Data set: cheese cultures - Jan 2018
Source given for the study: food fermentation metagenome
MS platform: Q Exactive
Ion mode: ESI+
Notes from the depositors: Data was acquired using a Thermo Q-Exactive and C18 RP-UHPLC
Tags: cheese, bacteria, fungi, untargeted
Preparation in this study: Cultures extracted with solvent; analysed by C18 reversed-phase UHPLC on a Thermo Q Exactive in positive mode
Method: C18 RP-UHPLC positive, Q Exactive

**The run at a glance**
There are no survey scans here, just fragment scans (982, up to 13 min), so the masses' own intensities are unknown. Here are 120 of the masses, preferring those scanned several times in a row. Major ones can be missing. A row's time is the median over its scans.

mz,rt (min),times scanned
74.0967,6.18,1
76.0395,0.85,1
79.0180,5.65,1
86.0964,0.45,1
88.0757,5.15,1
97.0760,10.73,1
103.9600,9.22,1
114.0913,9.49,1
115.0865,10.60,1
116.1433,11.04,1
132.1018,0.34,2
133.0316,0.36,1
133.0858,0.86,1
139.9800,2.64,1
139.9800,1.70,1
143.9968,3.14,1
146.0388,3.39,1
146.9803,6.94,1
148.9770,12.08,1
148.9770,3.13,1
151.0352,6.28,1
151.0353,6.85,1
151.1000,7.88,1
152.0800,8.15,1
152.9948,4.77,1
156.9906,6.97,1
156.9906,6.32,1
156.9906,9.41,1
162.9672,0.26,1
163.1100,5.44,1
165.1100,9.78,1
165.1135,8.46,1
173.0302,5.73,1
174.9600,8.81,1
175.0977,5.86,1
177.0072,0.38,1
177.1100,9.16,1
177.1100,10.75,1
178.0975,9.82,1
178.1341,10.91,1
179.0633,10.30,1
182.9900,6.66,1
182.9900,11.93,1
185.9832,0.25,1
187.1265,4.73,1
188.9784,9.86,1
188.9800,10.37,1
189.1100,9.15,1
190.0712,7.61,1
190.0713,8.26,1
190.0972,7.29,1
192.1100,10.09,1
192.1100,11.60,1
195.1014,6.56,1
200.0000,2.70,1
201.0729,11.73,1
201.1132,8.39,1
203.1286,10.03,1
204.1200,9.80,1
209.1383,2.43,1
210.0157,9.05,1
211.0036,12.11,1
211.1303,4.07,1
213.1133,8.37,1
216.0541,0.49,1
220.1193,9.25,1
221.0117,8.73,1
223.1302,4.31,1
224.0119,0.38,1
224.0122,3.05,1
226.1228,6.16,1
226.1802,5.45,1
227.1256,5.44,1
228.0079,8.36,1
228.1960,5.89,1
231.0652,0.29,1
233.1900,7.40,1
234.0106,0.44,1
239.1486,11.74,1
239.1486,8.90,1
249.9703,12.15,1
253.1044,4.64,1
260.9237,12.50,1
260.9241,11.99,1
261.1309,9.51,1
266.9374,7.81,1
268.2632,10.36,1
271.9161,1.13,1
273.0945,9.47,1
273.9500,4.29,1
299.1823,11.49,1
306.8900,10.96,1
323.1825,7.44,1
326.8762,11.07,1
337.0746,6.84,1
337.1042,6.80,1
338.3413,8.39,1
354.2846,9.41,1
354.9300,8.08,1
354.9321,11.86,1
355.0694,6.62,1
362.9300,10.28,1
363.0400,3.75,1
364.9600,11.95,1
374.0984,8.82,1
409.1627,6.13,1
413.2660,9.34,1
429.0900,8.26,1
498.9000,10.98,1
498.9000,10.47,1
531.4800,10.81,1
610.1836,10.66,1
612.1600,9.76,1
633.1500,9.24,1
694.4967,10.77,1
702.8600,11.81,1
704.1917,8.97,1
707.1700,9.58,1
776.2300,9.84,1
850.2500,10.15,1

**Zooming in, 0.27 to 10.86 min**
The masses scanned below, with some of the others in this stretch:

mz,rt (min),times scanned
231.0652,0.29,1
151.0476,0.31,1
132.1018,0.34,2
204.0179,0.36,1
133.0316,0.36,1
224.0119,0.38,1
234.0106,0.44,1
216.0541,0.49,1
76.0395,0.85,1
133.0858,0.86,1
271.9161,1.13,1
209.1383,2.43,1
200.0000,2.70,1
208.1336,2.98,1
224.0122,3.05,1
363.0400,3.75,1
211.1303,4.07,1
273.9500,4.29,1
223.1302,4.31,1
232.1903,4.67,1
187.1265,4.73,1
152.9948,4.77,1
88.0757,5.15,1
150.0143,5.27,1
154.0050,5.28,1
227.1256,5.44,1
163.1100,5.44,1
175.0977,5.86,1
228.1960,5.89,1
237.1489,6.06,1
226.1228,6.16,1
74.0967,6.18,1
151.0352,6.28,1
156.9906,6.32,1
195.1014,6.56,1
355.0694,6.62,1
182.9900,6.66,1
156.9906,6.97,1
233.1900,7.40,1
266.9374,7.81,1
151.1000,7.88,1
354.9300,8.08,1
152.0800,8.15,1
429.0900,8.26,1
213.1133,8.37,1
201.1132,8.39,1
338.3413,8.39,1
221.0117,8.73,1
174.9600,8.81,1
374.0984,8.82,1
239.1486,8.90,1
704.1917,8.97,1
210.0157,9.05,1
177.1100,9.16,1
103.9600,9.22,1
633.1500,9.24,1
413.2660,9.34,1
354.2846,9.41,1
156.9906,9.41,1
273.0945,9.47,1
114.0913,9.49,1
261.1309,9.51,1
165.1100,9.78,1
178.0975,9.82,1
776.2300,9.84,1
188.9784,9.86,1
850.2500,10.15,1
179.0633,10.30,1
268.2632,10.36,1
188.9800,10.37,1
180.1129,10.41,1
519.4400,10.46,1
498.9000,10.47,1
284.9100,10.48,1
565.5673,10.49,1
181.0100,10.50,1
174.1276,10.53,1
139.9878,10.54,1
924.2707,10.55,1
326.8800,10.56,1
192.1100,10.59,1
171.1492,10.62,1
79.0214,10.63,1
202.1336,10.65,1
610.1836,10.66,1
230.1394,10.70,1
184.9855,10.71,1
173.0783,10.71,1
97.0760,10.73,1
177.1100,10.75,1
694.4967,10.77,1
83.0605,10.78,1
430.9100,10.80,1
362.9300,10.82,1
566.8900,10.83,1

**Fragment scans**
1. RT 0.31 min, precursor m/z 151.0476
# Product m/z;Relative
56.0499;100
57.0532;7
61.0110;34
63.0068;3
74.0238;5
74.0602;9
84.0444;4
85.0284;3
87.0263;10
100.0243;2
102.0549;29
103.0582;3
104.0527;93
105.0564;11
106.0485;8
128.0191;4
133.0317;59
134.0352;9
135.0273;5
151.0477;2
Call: Tentative composition C5H8N2NaO2+. This ion alone may not settle the call. Much of the strong signal is not assigned to this ion.

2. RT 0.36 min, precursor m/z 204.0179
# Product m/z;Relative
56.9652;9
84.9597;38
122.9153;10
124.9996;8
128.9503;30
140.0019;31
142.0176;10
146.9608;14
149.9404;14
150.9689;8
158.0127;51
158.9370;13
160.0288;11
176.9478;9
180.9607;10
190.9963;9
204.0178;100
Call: Likely calcium adduct ion: CaC5H10NO5+. This scan alone may not settle the call.

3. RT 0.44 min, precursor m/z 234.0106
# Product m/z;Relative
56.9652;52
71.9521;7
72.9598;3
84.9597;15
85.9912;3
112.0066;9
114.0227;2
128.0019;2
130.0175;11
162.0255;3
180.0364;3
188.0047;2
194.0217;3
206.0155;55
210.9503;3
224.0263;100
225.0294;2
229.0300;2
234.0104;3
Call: Likely calcium adduct ion: CaC6H12NO4S+.

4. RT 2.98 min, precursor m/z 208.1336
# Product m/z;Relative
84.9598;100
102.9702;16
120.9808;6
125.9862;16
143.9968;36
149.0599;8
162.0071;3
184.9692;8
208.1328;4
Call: Tentative composition C12H18NO2+. Much of the strong signal is not assigned to this ion.

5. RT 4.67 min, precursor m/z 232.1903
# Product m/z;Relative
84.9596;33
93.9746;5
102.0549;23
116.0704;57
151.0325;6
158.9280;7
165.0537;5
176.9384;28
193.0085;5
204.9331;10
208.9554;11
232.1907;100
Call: No confident match or formula.

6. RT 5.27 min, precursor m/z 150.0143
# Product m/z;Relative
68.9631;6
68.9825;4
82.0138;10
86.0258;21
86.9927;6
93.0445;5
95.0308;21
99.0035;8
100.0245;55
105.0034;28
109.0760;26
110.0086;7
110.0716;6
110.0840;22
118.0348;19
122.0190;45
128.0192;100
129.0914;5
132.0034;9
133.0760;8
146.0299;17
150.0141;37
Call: Mass differences fit CO to 122.0190.

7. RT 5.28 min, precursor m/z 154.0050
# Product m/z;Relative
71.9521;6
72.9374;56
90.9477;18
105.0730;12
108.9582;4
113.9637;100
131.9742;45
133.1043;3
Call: Reads as inorganic or metal-containing ion.

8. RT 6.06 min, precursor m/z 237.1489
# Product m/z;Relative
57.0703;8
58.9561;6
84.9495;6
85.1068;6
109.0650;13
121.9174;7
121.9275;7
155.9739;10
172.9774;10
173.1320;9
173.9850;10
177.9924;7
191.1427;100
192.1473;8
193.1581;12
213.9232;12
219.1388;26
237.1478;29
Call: Tentative composition C14H21O3+. This scan alone may not settle the call.
Fragment ions: 237.1478 precursor; 219.1388 C14H19O2+ loss of H2O; 193.1581 C13H21O+ loss of CO2; 191.1427 C13H19O+ loss of CH2O2; 173.1320 C13H17+ loss of CH2O2 + H2O; 109.0650 C7H9O+; 57.0703 C4H9+

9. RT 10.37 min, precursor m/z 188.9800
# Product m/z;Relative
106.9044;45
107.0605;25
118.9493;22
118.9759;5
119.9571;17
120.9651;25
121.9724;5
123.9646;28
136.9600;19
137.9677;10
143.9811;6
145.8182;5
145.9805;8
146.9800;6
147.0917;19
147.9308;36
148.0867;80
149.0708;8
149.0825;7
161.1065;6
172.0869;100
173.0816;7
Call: No confident match or formula.

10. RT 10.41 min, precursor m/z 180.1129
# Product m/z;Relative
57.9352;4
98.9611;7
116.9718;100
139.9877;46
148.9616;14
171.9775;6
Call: Reads as inorganic or metal-containing ion.

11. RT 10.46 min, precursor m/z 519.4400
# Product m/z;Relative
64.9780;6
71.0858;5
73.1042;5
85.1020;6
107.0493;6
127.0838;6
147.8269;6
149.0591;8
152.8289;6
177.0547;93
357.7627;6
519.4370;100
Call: Not annotated.

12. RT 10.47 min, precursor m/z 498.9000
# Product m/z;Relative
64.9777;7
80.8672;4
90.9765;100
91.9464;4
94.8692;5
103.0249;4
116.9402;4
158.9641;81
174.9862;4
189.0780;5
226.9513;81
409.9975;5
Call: Reads as salt cluster ion.

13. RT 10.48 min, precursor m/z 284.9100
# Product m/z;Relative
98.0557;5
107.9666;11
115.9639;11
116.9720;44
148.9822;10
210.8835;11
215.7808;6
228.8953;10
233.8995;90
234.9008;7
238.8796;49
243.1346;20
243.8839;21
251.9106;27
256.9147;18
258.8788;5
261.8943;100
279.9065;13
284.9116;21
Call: Reads as inorganic or metal-containing ion.

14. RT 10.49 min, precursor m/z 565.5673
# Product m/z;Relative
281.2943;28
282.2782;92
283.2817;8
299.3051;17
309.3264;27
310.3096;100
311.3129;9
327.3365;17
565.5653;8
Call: [M+H]+ of C36H72N2O2; probably N-[2-(hexadecanoylamino)ethyl]octadecanamide, CCCCCCCCCCCCCCCCCC(=O)NCCNC(=O)CCCCCCCCCCCCCCC or a near isomer.
Fragment ions: 565.5653 precursor; 327.3365 C20H43N2O+; 310.3096 C20H40NO+; 309.3264 C20H41N2+; 299.3051 C18H39N2O+; 282.2782 C18H36NO+; 281.2943 C18H37N2+

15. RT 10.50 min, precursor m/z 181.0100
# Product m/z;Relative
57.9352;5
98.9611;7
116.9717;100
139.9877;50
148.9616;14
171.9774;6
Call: Reads as inorganic or metal-containing ion.

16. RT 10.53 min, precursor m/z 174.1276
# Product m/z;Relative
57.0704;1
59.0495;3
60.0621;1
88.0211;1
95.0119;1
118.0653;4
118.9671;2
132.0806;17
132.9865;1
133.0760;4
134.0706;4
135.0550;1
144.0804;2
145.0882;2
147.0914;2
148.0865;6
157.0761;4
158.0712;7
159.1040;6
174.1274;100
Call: [M+H]+ of C12H15N; best candidate, uncertain: 2,2,4-Trimethyl-1,2-dihydroquinoline, CC1=CC(C)(C)Nc2ccccc21.

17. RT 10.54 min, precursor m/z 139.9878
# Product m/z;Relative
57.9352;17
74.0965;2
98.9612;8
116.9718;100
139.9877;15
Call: Likely nickel adduct ion: NiC4H6N2+.

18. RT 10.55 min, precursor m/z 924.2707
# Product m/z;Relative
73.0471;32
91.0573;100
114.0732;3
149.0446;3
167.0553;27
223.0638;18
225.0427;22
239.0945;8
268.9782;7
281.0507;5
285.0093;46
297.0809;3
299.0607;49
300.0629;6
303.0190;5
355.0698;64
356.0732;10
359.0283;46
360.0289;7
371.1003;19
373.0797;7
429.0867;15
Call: Reads as siloxane background ion.

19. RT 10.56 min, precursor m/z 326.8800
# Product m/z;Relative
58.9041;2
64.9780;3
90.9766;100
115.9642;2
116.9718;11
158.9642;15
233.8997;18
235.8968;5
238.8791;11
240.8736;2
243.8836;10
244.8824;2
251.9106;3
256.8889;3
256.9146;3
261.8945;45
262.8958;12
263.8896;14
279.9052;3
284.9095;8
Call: Reads as inorganic or metal-containing ion.

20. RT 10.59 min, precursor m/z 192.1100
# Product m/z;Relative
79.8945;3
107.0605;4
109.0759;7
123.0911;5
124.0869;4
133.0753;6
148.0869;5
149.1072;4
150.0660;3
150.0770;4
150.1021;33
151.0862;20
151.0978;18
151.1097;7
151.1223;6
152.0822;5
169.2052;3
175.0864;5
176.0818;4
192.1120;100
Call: No confident match or formula.

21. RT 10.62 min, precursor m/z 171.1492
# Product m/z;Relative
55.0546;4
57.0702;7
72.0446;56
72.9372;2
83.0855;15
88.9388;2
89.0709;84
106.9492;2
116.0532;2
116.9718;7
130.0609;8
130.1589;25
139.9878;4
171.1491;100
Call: [M+H]+ of C9H18N2O; best candidate, uncertain: 3-Cyclohexyl-1,1-dimethylurea, CN(C)C(=O)NC1CCCCC1.
Fragment ions: 171.1491 precursor; 89.0709 C3H9N2O+ loss of C6H10; 83.0855 C6H11+ loss of C3H8N2O; 72.0446 C3H6NO+ loss of C6H13N; 57.0702 C4H9+; 55.0546 C4H7+
Possible structures for C9H18N2O [M+H]+ (probability): 3-Cyclohexyl-1,1-dimethylurea, CN(C)C(=O)NC1CCCCC1, p=54%; none of these, p=46%

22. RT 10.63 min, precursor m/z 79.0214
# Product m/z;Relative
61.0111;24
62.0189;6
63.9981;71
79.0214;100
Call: C2H6OS, seen as [M+H]+; assigned to Dimethyl sulfoxide, C[S+](C)[O-].
Fragment ions: 79.0214 precursor; 61.0111 C2H5S+ loss of H2O
Possible structures for C2H6OS [M+H]+ (probability): Dimethyl sulfoxide, C[S+](C)[O-], p=90%; none of these, p=10%

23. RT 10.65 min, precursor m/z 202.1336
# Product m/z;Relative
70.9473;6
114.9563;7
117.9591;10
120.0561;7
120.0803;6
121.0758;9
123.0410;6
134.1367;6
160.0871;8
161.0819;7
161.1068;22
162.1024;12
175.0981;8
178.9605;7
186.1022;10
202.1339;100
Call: Composition C12H16N3+; not identified further. This scan alone may not settle the call.
Fragment ions: 202.1339 precursor; 186.1022 C11H12N3+ loss of CH4; 162.1024 C9H12N3+ loss of C3H4; 161.1068 C10H13N2+ loss of C2H3N; 160.0871 C9H10N3+ loss of C3H6; 121.0758 C7H9N2+ loss of C5H7N; 120.0803 C8H10N+ loss of C4H6N2; 120.0561 C6H6N3+ loss of C6H10

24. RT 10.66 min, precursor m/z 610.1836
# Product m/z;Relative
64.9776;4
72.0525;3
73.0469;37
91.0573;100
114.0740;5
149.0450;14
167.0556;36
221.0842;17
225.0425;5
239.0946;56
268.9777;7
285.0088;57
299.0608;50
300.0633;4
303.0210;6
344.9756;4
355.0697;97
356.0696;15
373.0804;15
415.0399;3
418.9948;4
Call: Reads as siloxane background ion.

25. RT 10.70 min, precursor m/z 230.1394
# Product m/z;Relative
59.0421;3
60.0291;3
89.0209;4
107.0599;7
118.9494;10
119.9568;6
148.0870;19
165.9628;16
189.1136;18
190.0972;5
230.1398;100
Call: Composition C12H16N5+; not identified further. This scan alone may not settle the call.

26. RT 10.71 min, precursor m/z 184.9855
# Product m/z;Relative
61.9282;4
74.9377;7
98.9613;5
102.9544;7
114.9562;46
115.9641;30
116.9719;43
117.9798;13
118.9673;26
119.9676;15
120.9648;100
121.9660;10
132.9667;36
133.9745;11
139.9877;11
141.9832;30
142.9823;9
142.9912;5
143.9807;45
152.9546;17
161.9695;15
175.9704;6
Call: Reads as inorganic or metal-containing ion.

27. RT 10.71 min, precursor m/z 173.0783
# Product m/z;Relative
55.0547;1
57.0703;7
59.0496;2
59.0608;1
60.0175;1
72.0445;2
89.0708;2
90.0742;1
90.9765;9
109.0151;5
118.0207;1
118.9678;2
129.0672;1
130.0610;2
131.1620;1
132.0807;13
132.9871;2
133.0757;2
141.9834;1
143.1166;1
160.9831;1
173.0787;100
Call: Tentative composition C6H14NaO4+.

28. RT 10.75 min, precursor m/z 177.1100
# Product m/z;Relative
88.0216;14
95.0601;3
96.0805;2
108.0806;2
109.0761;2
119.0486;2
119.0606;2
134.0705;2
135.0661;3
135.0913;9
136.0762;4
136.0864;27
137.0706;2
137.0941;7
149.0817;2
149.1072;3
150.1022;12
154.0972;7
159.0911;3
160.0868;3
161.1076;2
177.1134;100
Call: No confident match or formula.

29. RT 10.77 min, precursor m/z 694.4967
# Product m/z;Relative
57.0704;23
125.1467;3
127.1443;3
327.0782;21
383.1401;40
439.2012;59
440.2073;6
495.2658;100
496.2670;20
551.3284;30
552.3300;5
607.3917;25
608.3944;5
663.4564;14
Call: Mass differences fit CH5N to 663.4564.

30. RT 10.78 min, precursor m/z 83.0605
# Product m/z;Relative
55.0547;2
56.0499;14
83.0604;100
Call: Ion C4H7N2+, likely [M+H]+ of C4H6N2; structure open. This scan alone may not settle the call.
Fragment ions: 83.0604 precursor; 56.0499 C3H6N+ loss of HCN
Possible structures for C4H6N2 [M+H]+ (probability): Fomepizole, Cc1cn[nH]c1, p=34%; 1-Methylimidazole, Cn1ccnc1, p=14%; 4-methylimidazole, Cc1cnc[nH]1, p=8%; none of these, p=44%

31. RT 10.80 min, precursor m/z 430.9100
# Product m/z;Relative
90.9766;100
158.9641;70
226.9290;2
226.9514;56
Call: Reads as salt cluster ion.

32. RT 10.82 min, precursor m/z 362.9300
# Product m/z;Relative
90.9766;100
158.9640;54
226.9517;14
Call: Reads as salt cluster ion.

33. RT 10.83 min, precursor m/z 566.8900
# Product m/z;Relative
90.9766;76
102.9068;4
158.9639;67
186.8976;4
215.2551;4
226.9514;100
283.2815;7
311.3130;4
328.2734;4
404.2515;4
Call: Reads as salt cluster ion.

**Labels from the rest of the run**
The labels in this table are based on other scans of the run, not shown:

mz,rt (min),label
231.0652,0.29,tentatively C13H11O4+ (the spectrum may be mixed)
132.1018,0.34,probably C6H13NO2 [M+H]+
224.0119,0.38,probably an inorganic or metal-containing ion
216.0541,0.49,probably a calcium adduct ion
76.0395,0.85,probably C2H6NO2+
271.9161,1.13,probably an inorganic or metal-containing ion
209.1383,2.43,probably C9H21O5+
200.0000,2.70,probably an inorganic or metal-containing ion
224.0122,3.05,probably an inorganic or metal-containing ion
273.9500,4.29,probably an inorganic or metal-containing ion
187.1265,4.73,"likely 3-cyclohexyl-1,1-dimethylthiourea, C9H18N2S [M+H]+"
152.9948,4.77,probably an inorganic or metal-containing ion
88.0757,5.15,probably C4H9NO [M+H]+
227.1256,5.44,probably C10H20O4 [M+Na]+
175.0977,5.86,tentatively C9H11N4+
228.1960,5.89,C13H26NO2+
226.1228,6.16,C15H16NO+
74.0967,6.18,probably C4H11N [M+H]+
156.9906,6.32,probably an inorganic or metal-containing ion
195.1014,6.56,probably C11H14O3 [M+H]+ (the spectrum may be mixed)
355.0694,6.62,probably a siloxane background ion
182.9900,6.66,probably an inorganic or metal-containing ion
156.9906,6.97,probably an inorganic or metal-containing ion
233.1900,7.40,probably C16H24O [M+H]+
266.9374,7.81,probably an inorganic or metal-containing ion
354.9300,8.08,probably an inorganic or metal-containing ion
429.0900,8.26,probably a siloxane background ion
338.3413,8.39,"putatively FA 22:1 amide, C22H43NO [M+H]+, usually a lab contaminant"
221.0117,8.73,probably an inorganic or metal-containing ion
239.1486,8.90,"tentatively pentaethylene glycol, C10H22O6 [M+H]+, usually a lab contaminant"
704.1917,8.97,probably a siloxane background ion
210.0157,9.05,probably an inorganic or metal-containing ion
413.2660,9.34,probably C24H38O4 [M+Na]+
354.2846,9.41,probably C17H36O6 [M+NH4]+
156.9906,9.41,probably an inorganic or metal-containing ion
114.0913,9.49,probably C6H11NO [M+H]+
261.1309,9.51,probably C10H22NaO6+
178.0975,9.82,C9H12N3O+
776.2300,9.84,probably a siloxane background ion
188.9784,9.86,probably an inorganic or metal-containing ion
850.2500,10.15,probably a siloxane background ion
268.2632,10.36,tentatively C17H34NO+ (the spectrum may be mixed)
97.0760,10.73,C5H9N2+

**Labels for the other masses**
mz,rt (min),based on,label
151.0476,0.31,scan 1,tentatively C5H8N2NaO2+ (the spectrum may be mixed)
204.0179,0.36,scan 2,probably a calcium adduct ion
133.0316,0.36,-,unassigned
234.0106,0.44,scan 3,probably a calcium adduct ion
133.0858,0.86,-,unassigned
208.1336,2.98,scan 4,tentatively C12H18NO2+ (the spectrum may be mixed)
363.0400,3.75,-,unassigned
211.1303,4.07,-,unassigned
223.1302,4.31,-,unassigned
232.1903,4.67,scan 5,unassigned
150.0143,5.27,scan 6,unassigned
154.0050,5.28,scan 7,probably an inorganic or metal-containing ion
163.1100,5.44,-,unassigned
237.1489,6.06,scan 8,tentatively C14H21O3+
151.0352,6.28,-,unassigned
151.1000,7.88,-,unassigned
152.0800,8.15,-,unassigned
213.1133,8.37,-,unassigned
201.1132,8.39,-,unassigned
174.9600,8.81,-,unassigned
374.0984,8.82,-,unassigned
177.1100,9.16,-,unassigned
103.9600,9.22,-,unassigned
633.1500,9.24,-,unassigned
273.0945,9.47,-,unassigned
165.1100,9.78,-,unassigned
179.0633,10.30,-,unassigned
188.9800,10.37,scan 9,unassigned
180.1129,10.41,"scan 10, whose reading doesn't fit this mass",unassigned
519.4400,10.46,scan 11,unassigned
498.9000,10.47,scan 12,probably a salt cluster ion
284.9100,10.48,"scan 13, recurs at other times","probably an inorganic or metal-containing ion (perhaps background, or a peak's tail)"
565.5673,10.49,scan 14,"likely N-[2-(hexadecanoylamino)ethyl]octadecanamide or an isomer, C36H72N2O2 [M+H]+, usually a lab contaminant"
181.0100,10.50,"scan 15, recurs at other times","probably an inorganic or metal-containing ion (perhaps background, or a peak's tail)"
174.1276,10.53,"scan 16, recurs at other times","tentatively 2,2,4-Trimethyl-1,2-dihydroquinoline, C12H15N [M+H]+, usually a lab contaminant (perhaps background, or a peak's tail)"
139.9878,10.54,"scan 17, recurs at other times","probably a nickel adduct ion (perhaps background, or a peak's tail)"
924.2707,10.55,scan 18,probably a siloxane background ion
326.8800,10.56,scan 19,probably an inorganic or metal-containing ion
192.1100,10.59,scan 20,unassigned
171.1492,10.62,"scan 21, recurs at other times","tentatively 3-Cyclohexyl-1,1-dimethylurea, C9H18N2O [M+H]+ (perhaps background, or a peak's tail)"
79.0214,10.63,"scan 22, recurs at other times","Dimethyl sulfoxide, C2H6OS [M+H]+, usually a lab contaminant (perhaps background, or a peak's tail)"
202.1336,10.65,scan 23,probably C12H16N3+
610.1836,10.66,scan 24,probably a siloxane background ion
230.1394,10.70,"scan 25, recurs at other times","probably C12H16N5+ (perhaps background, or a peak's tail)"
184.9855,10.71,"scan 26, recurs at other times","probably an inorganic or metal-containing ion (perhaps background, or a peak's tail)"
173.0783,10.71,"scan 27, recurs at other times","tentatively C6H14NaO4+ (perhaps background, or a peak's tail)"
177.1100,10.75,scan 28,unassigned
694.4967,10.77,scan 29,unassigned
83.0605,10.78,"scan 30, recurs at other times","probably C4H6N2 [M+H]+ (perhaps background, or a peak's tail)"
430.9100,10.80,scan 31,probably a salt cluster ion
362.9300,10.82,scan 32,probably a salt cluster ion
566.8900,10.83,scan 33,probably a salt cluster ion